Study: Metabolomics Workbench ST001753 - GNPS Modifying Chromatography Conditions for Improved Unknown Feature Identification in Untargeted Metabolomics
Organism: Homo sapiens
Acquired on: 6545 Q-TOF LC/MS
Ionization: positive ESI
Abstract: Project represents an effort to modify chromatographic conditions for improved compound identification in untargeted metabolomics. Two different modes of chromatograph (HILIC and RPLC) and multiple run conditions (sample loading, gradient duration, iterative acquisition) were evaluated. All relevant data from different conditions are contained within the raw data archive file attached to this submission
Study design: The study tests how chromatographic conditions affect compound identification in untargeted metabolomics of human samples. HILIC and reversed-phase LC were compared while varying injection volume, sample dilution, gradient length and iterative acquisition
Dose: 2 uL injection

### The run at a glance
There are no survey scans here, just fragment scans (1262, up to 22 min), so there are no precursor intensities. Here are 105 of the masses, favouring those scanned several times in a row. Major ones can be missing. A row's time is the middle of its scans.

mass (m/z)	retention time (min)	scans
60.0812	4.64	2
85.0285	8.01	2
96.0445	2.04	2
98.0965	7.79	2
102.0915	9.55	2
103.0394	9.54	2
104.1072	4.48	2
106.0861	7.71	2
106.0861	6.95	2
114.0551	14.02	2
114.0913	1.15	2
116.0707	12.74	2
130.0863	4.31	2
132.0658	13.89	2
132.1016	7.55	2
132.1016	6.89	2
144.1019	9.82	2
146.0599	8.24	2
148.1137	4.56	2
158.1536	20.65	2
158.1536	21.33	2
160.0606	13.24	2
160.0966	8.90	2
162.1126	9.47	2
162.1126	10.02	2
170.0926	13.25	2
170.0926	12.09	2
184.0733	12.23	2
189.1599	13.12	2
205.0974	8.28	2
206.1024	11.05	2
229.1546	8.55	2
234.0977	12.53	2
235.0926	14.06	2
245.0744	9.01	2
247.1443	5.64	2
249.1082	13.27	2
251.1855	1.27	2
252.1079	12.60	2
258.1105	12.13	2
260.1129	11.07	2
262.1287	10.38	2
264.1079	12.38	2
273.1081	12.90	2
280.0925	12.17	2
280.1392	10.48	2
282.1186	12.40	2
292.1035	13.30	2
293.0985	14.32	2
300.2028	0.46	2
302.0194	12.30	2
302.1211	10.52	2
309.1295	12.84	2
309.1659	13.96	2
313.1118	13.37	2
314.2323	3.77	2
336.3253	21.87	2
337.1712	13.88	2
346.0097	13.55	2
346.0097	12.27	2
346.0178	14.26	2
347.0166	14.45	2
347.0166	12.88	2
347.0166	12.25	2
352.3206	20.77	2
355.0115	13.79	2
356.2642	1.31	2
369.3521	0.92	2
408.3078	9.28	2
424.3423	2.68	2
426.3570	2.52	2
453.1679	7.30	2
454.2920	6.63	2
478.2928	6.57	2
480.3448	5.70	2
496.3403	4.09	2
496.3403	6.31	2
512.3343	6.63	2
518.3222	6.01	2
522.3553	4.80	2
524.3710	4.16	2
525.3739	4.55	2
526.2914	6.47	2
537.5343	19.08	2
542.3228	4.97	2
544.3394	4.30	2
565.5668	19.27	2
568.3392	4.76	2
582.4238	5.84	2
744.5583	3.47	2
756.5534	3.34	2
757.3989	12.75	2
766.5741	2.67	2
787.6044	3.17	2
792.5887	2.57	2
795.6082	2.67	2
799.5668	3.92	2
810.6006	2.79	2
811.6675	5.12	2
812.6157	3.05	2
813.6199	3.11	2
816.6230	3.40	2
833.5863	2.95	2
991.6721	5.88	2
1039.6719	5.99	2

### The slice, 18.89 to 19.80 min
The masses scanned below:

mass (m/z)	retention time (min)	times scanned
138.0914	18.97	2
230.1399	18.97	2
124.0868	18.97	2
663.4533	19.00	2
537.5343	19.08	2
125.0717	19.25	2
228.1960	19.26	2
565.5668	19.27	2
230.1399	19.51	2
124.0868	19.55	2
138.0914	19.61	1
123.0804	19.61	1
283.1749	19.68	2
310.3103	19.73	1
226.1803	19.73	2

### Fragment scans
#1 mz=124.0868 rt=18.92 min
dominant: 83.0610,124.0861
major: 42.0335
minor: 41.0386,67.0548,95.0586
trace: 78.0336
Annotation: Composition C6H10N3+; not identified further.
Fragment ions: 124.0861 precursor; 83.0610 C4H7N2+ (C2H3N lost); 78.0336 C5H4N+ (CH6N2 lost); 67.0548 C5H7+ (CH3N3 lost); 42.0335 C2H4N+ (C4H6N2 lost); 41.0386 C3H5+ (C3H5N3 lost)

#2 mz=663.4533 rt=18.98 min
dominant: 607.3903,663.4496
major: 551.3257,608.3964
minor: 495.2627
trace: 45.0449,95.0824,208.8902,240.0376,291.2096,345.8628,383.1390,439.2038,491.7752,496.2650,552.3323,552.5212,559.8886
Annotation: Ion formula probably C42H64O4P+. This spectrum alone may not be enough to confirm it.
Fragment ions: 663.4496 precursor; 607.3903 C38H56O4P+ (C4H8 lost); 551.3257 C34H48O4P+ (C8H16 lost); 439.2038 C26H32O4P+

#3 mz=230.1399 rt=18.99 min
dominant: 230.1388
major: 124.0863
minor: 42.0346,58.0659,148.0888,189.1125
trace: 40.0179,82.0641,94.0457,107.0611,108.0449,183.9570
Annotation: Composition C12H16N5+; not identified further. Likely class: Diazines.
Fragment ions: 230.1388 precursor; 189.1125 C10H13N4+ (C2H3N lost); 124.0863 C6H10N3+ (C6H6N2 lost); 107.0611 C6H7N2+ (C6H9N3 lost); 82.0641 C5H8N+ (C7H8N4 lost); 58.0659 C3H8N+ (C9H8N4 lost); 42.0346 C2H4N+ (C10H12N4 lost); 40.0179 C2H2N+ (C10H14N4 lost)

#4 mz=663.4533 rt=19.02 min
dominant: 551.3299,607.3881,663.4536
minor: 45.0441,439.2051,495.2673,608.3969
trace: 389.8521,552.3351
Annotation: Tentative: Tris(2,4-di-tert-butylphenyl)phosphate (C42H63O4P, [M+H]+), CC(C)(C)c1ccc(OP(=O)(Oc2ccc(C(C)(C)C)cc2C(C)(C)C)Oc2ccc(C(C)(C)C)cc2C(C)(C)C)c(C(C)(C)C)c1, or a close isomer. Class: Organic acids and derivatives / Organic phosphoric acids and derivatives.
Fragment ions: 663.4536 precursor; 608.3969 C38H57O4P+•; 607.3881 C38H56O4P+ (C4H8 lost); 551.3299 C34H48O4P+ (C8H16 lost); 495.2673 C30H40O4P+ (C12H24 lost); 439.2051 C26H32O4P+

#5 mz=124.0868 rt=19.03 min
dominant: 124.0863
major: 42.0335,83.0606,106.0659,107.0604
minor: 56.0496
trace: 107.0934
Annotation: Composition C6H10N3+; not identified further. Possibly formed in the source.
Fragment ions: 124.0863 precursor; 107.0604 C6H7N2+ (NH3 lost); 83.0606 C4H7N2+ (C2H3N lost); 56.0496 C3H6N+ (C3H4N2 lost); 42.0335 C2H4N+ (C4H6N2 lost)

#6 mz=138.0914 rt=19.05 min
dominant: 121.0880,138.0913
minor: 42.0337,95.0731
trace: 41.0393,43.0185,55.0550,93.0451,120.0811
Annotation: Ion C8H12NO+, likely [M+H]+ of C8H11NO; structure open.
Fragment ions: 138.0913 precursor; 121.0880 C8H11N+•; 120.0811 C8H10N+ (H2O lost); 55.0550 C4H7+ (C4H5NO lost); 43.0185 C2H3O+ (C6H9N lost); 42.0337 C2H4N+ (C6H8O lost); 41.0393 C3H5+ (C5H7NO lost)
Chance of each structure: 0.13 2,4,6-Trimethylpyridine 1-oxide, Cc1cc(C)[n+]([O-])c(C)c1 as [M+H]+; 0.13 1-hydroxy-2,4,5-trimethylpyridin-1-ium, Cc1cc(C)[n+](O)cc1C as [M]+; 0.09 1-hydroxy-2,3,6-trimethylpyridin-1-ium, Cc1ccc(C)[n+](O)c1C as [M]+; 0.07 1-hydroxy-2,3,4-trimethylpyridin-1-ium, Cc1cc[n+](O)c(C)c1C as [M]+; 0.04 2,3,5-trimethyl-1-oxidopyridin-1-ium, Cc1cc(C)c(C)[n+]([O-])c1 as [M+H]+; 0.54 something else

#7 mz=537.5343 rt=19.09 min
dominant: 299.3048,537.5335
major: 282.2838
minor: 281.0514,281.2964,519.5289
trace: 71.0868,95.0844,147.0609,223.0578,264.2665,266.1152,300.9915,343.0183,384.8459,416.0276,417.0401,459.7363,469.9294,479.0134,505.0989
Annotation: Ion C34H69N2O2+, likely [M+H]+ of C34H68N2O2; structure open. This scan alone may not settle the call.
Fragment ions: 537.5335 precursor; 299.3048 C18H39N2O+; 281.2964 C18H37N2+
Chance of each structure for C34H68N2O2 [M+H]+: 0.29 N-[2-(hexadecanoylamino)ethyl]hexadecanamide, CCCCCCCCCCCCCCCC(=O)NCCNC(=O)CCCCCCCCCCCCCCC; 0.05 2-hexyl-N-[2-(2-hexyldecanoylamino)ethyl]decanamide, CCCCCCCCC(CCCCCC)C(=O)NCCNC(=O)C(CCCCCC)CCCCCCCC; 0.66 something else

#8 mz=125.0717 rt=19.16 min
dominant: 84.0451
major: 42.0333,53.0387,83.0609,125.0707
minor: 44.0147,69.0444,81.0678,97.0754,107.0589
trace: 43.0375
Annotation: Composition C6H9N2O+; not identified further.
Fragment ions: 125.0707 precursor; 97.0754 C5H9N2+ (CO lost); 84.0451 C4H6NO+ (C2H3N lost); 83.0609 C4H7N2+ (C2H2O lost); 69.0444 C3H5N2+ (C3H4O lost); 53.0387 C4H5+ (C2H4N2O lost); 42.0333 C2H4N+ (C4H5NO lost)

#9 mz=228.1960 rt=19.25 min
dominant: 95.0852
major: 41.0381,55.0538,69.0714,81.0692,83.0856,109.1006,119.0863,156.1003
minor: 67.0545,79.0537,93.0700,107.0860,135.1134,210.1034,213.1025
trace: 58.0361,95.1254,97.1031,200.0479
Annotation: Composition C13H26NO2+; not identified further.
Fragment ions: 119.0863 C9H11+; 109.1006 C8H13+ (C5H13NO2 lost); 107.0860 C8H11+; 95.0852 C7H11+ (C6H15NO2 lost); 93.0700 C7H9+; 83.0856 C6H11+ (C7H15NO2 lost); 81.0692 C6H9+ (C7H17NO2 lost); 79.0537 C6H7+; 67.0545 C5H7+ (C8H19NO2 lost); 55.0538 C4H7+ (C9H19NO2 lost); 41.0381 C3H5+ (C10H21NO2 lost)

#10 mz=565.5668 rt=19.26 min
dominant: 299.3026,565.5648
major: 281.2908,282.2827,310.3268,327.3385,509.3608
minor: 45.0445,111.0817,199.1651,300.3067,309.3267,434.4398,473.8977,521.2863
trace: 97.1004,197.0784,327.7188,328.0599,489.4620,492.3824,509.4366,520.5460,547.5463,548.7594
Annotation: Ion formula probably C36H73N2O2+. Some main peaks are unassigned, so the spectrum may be mixed.

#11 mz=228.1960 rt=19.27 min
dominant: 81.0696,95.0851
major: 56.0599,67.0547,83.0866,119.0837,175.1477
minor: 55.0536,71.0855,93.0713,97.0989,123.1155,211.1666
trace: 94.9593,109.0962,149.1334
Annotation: Composition C13H26NO2+; not identified further.
Fragment ions: 175.1477 C13H19+ (2 H2O + NH3 lost); 95.0851 C7H11+ (C6H15NO2 lost); 81.0696 C6H9+ (C7H17NO2 lost); 71.0855 C5H11+ (C8H15NO2 lost); 67.0547 C5H7+ (C8H19NO2 lost); 55.0536 C4H7+ (C9H19NO2 lost)

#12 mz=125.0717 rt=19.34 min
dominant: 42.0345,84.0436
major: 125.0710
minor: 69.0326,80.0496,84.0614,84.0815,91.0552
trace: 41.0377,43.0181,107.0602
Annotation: Composition C6H9N2O+; not identified further.
Fragment ions: 125.0710 precursor; 107.0602 C6H7N2+ (H2O lost); 84.0436 C4H6NO+ (C2H3N lost); 80.0496 C5H6N+ (CH3NO lost); 69.0326 C4H5O+ (C2H4N2 lost); 43.0181 C2H3O+ (C4H6N2 lost); 42.0345 C2H4N+ (C4H5NO lost); 41.0377 C3H5+ (C3H4N2O lost)

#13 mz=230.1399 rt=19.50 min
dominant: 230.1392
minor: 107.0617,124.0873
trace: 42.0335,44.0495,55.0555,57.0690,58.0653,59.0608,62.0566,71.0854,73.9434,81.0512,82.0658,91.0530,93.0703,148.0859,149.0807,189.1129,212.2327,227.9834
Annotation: Composition C12H16N5+; not identified further. Likely class: Diazines.
Fragment ions: 230.1392 precursor; 189.1129 C10H13N4+ (C2H3N lost); 148.0859 C8H10N3+ (C4H6N2 lost); 124.0873 C6H10N3+ (C6H6N2 lost); 93.0703 C7H9+ (C5H7N5 lost); 82.0658 C5H8N+ (C7H8N4 lost); 71.0854 C5H11+ (C7H5N5 lost); 59.0608 C2H7N2+ (C10H9N3 lost); 58.0653 C3H8N+ (C9H8N4 lost); 57.0690 C4H9+ (C8H7N5 lost); 44.0495 C2H6N+ (C10H10N4 lost); 42.0335 C2H4N+ (C10H12N4 lost)

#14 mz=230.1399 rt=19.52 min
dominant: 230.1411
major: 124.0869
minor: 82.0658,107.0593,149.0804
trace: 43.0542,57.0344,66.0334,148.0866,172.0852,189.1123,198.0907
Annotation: Composition C12H16N5+; not identified further. Likely class: Diazines.
Fragment ions: 230.1411 precursor; 148.0866 C8H10N3+ (C4H6N2 lost); 124.0869 C6H10N3+ (C6H6N2 lost); 82.0658 C5H8N+ (C7H8N4 lost); 66.0334 C4H4N+ (C8H12N4 lost); 43.0542 C3H7+ (C9H9N5 lost)

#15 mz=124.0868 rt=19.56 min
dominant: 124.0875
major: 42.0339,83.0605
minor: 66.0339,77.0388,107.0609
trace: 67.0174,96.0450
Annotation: Composition C6H10N3+; not identified further. Possibly formed in the source.
Fragment ions: 124.0875 precursor; 107.0609 C6H7N2+ (NH3 lost); 83.0605 C4H7N2+ (C2H3N lost); 66.0339 C4H4N+ (C2H6N2 lost); 42.0339 C2H4N+ (C4H6N2 lost)

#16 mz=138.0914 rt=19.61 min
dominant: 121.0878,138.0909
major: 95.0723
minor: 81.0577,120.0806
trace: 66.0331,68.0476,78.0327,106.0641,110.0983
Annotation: Ion C8H12NO+, likely [M+H]+ of C8H11NO; structure open.
Fragment ions: 138.0909 precursor; 121.0878 C8H11N+•; 120.0806 C8H10N+ (H2O lost); 66.0331 C4H4N+ (C4H8O lost)
Chance of each structure: 0.13 2,4,6-Trimethylpyridine 1-oxide, Cc1cc(C)[n+]([O-])c(C)c1 as [M+H]+; 0.13 1-hydroxy-2,4,5-trimethylpyridin-1-ium, Cc1cc(C)[n+](O)cc1C as [M]+; 0.09 1-hydroxy-2,3,6-trimethylpyridin-1-ium, Cc1ccc(C)[n+](O)c1C as [M]+; 0.07 1-hydroxy-2,3,4-trimethylpyridin-1-ium, Cc1cc[n+](O)c(C)c1C as [M]+; 0.04 2,3,5-trimethyl-1-oxidopyridin-1-ium, Cc1cc(C)c(C)[n+]([O-])c1 as [M+H]+; 0.54 something else

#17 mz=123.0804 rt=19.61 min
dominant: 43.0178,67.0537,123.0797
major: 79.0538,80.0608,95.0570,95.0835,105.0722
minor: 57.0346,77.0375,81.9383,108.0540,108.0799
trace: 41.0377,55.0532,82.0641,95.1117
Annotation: Mass differences fit C2H6O to 77.0375. Ranked ion formulas (unconfirmed): C8H11O+ 0.57. The first would be C8H10O as [M+H]+. Assuming C8H11O+: peaks explained: 79.0538 C6H7+, 67.0537 C5H7+, 55.0532 C4H7+, 43.0178 C2H3O+, 41.0377 C3H5+. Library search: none.

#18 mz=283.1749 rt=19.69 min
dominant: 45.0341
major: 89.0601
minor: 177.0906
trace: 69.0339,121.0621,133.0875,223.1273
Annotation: [M+H]+ of C12H26O7: Hexaethylene glycol, OCCOCCOCCOCCOCCOCCO, or an isomer much like it. Likely class: Organooxygen compounds.
Fragment ions: 89.0601 C4H9O2+ (C8H18O5 lost); 45.0341 C2H5O+
Chance of each structure for C12H26O7 [M+H]+: 0.48 Hexaethylene glycol, OCCOCCOCCOCCOCCOCCO; 0.52 something else

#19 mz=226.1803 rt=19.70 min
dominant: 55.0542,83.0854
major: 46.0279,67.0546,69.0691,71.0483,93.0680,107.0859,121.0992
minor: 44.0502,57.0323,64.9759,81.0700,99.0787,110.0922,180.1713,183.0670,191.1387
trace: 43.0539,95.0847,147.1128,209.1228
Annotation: Composition C13H24NO2+; not identified further.
Fragment ions: 107.0859 C8H11+ (C5H13NO2 lost); 83.0854 C6H11+ (C7H13NO2 lost); 81.0700 C6H9+ (C7H15NO2 lost); 71.0483 C4H7O+ (C9H17NO lost); 69.0691 C5H9+ (C8H15NO2 lost); 67.0546 C5H7+ (C8H17NO2 lost); 55.0542 C4H7+ (C9H17NO2 lost); 46.0279 CH4NO+ (C12H20O lost); 44.0502 C2H6N+ (C11H18O2 lost); 43.0539 C3H7+ (C10H17NO2 lost)

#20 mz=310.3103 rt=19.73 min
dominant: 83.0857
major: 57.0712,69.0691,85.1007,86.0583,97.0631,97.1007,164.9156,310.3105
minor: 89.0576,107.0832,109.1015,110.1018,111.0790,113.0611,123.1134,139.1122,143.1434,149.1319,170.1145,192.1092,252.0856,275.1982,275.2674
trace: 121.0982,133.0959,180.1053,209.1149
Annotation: Composition C20H40NO+; not identified further.

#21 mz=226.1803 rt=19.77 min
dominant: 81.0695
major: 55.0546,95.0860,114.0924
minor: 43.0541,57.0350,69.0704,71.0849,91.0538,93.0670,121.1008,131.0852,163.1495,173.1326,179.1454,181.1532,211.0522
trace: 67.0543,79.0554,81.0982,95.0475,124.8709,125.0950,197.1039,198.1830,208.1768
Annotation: Composition C13H24NO2+; not identified further.
Fragment ions: 173.1326 C13H17+ (2 H2O + NH3 lost); 131.0852 C10H11+; 121.1008 C9H13+ (C4H11NO2 lost); 95.0860 C7H11+ (C6H13NO2 lost); 91.0538 C7H7+; 81.0695 C6H9+ (C7H15NO2 lost); 71.0849 C5H11+ (C8H13NO2 lost); 69.0704 C5H9+ (C8H15NO2 lost); 67.0543 C5H7+ (C8H17NO2 lost); 55.0546 C4H7+ (C9H17NO2 lost); 43.0541 C3H7+ (C10H17NO2 lost)

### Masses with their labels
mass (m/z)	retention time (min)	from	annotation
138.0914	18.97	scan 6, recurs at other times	probably C8H11NO [M+H]+ (perhaps background, or a peak's tail)
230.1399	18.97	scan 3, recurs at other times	C12H16N5+ (perhaps background, or a peak's tail)
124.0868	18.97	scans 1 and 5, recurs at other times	C6H10N3+ (perhaps background, or a peak's tail)
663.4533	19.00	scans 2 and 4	tentatively Tris(2,4-di-tert-butylphenyl)phosphate or an isomer, C42H63O4P [M+H]+, usually a lab contaminant
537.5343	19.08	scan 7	probably C34H68N2O2 [M+H]+
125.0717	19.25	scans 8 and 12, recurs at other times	C6H9N2O+ (perhaps background, or a peak's tail)
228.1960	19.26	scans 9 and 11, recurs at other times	C13H26NO2+ (perhaps background, or a peak's tail)
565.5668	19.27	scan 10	tentatively C36H73N2O2+ (the spectrum may be mixed)
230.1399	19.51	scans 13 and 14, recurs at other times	C12H16N5+ (perhaps background, or a peak's tail)
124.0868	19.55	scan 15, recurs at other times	C6H10N3+ (perhaps background, or a peak's tail)
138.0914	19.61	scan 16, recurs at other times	probably C8H11NO [M+H]+ (perhaps background, or a peak's tail)
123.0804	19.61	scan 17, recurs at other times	unknown (perhaps background, or a peak's tail)
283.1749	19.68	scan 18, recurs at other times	Hexaethylene glycol or an isomer, C12H26O7 [M+H]+, usually a lab contaminant (perhaps background, or a peak's tail)
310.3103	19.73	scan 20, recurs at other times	probably C20H40NO+ (perhaps background, or a peak's tail)
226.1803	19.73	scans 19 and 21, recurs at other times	C13H24NO2+ (perhaps background, or a peak's tail)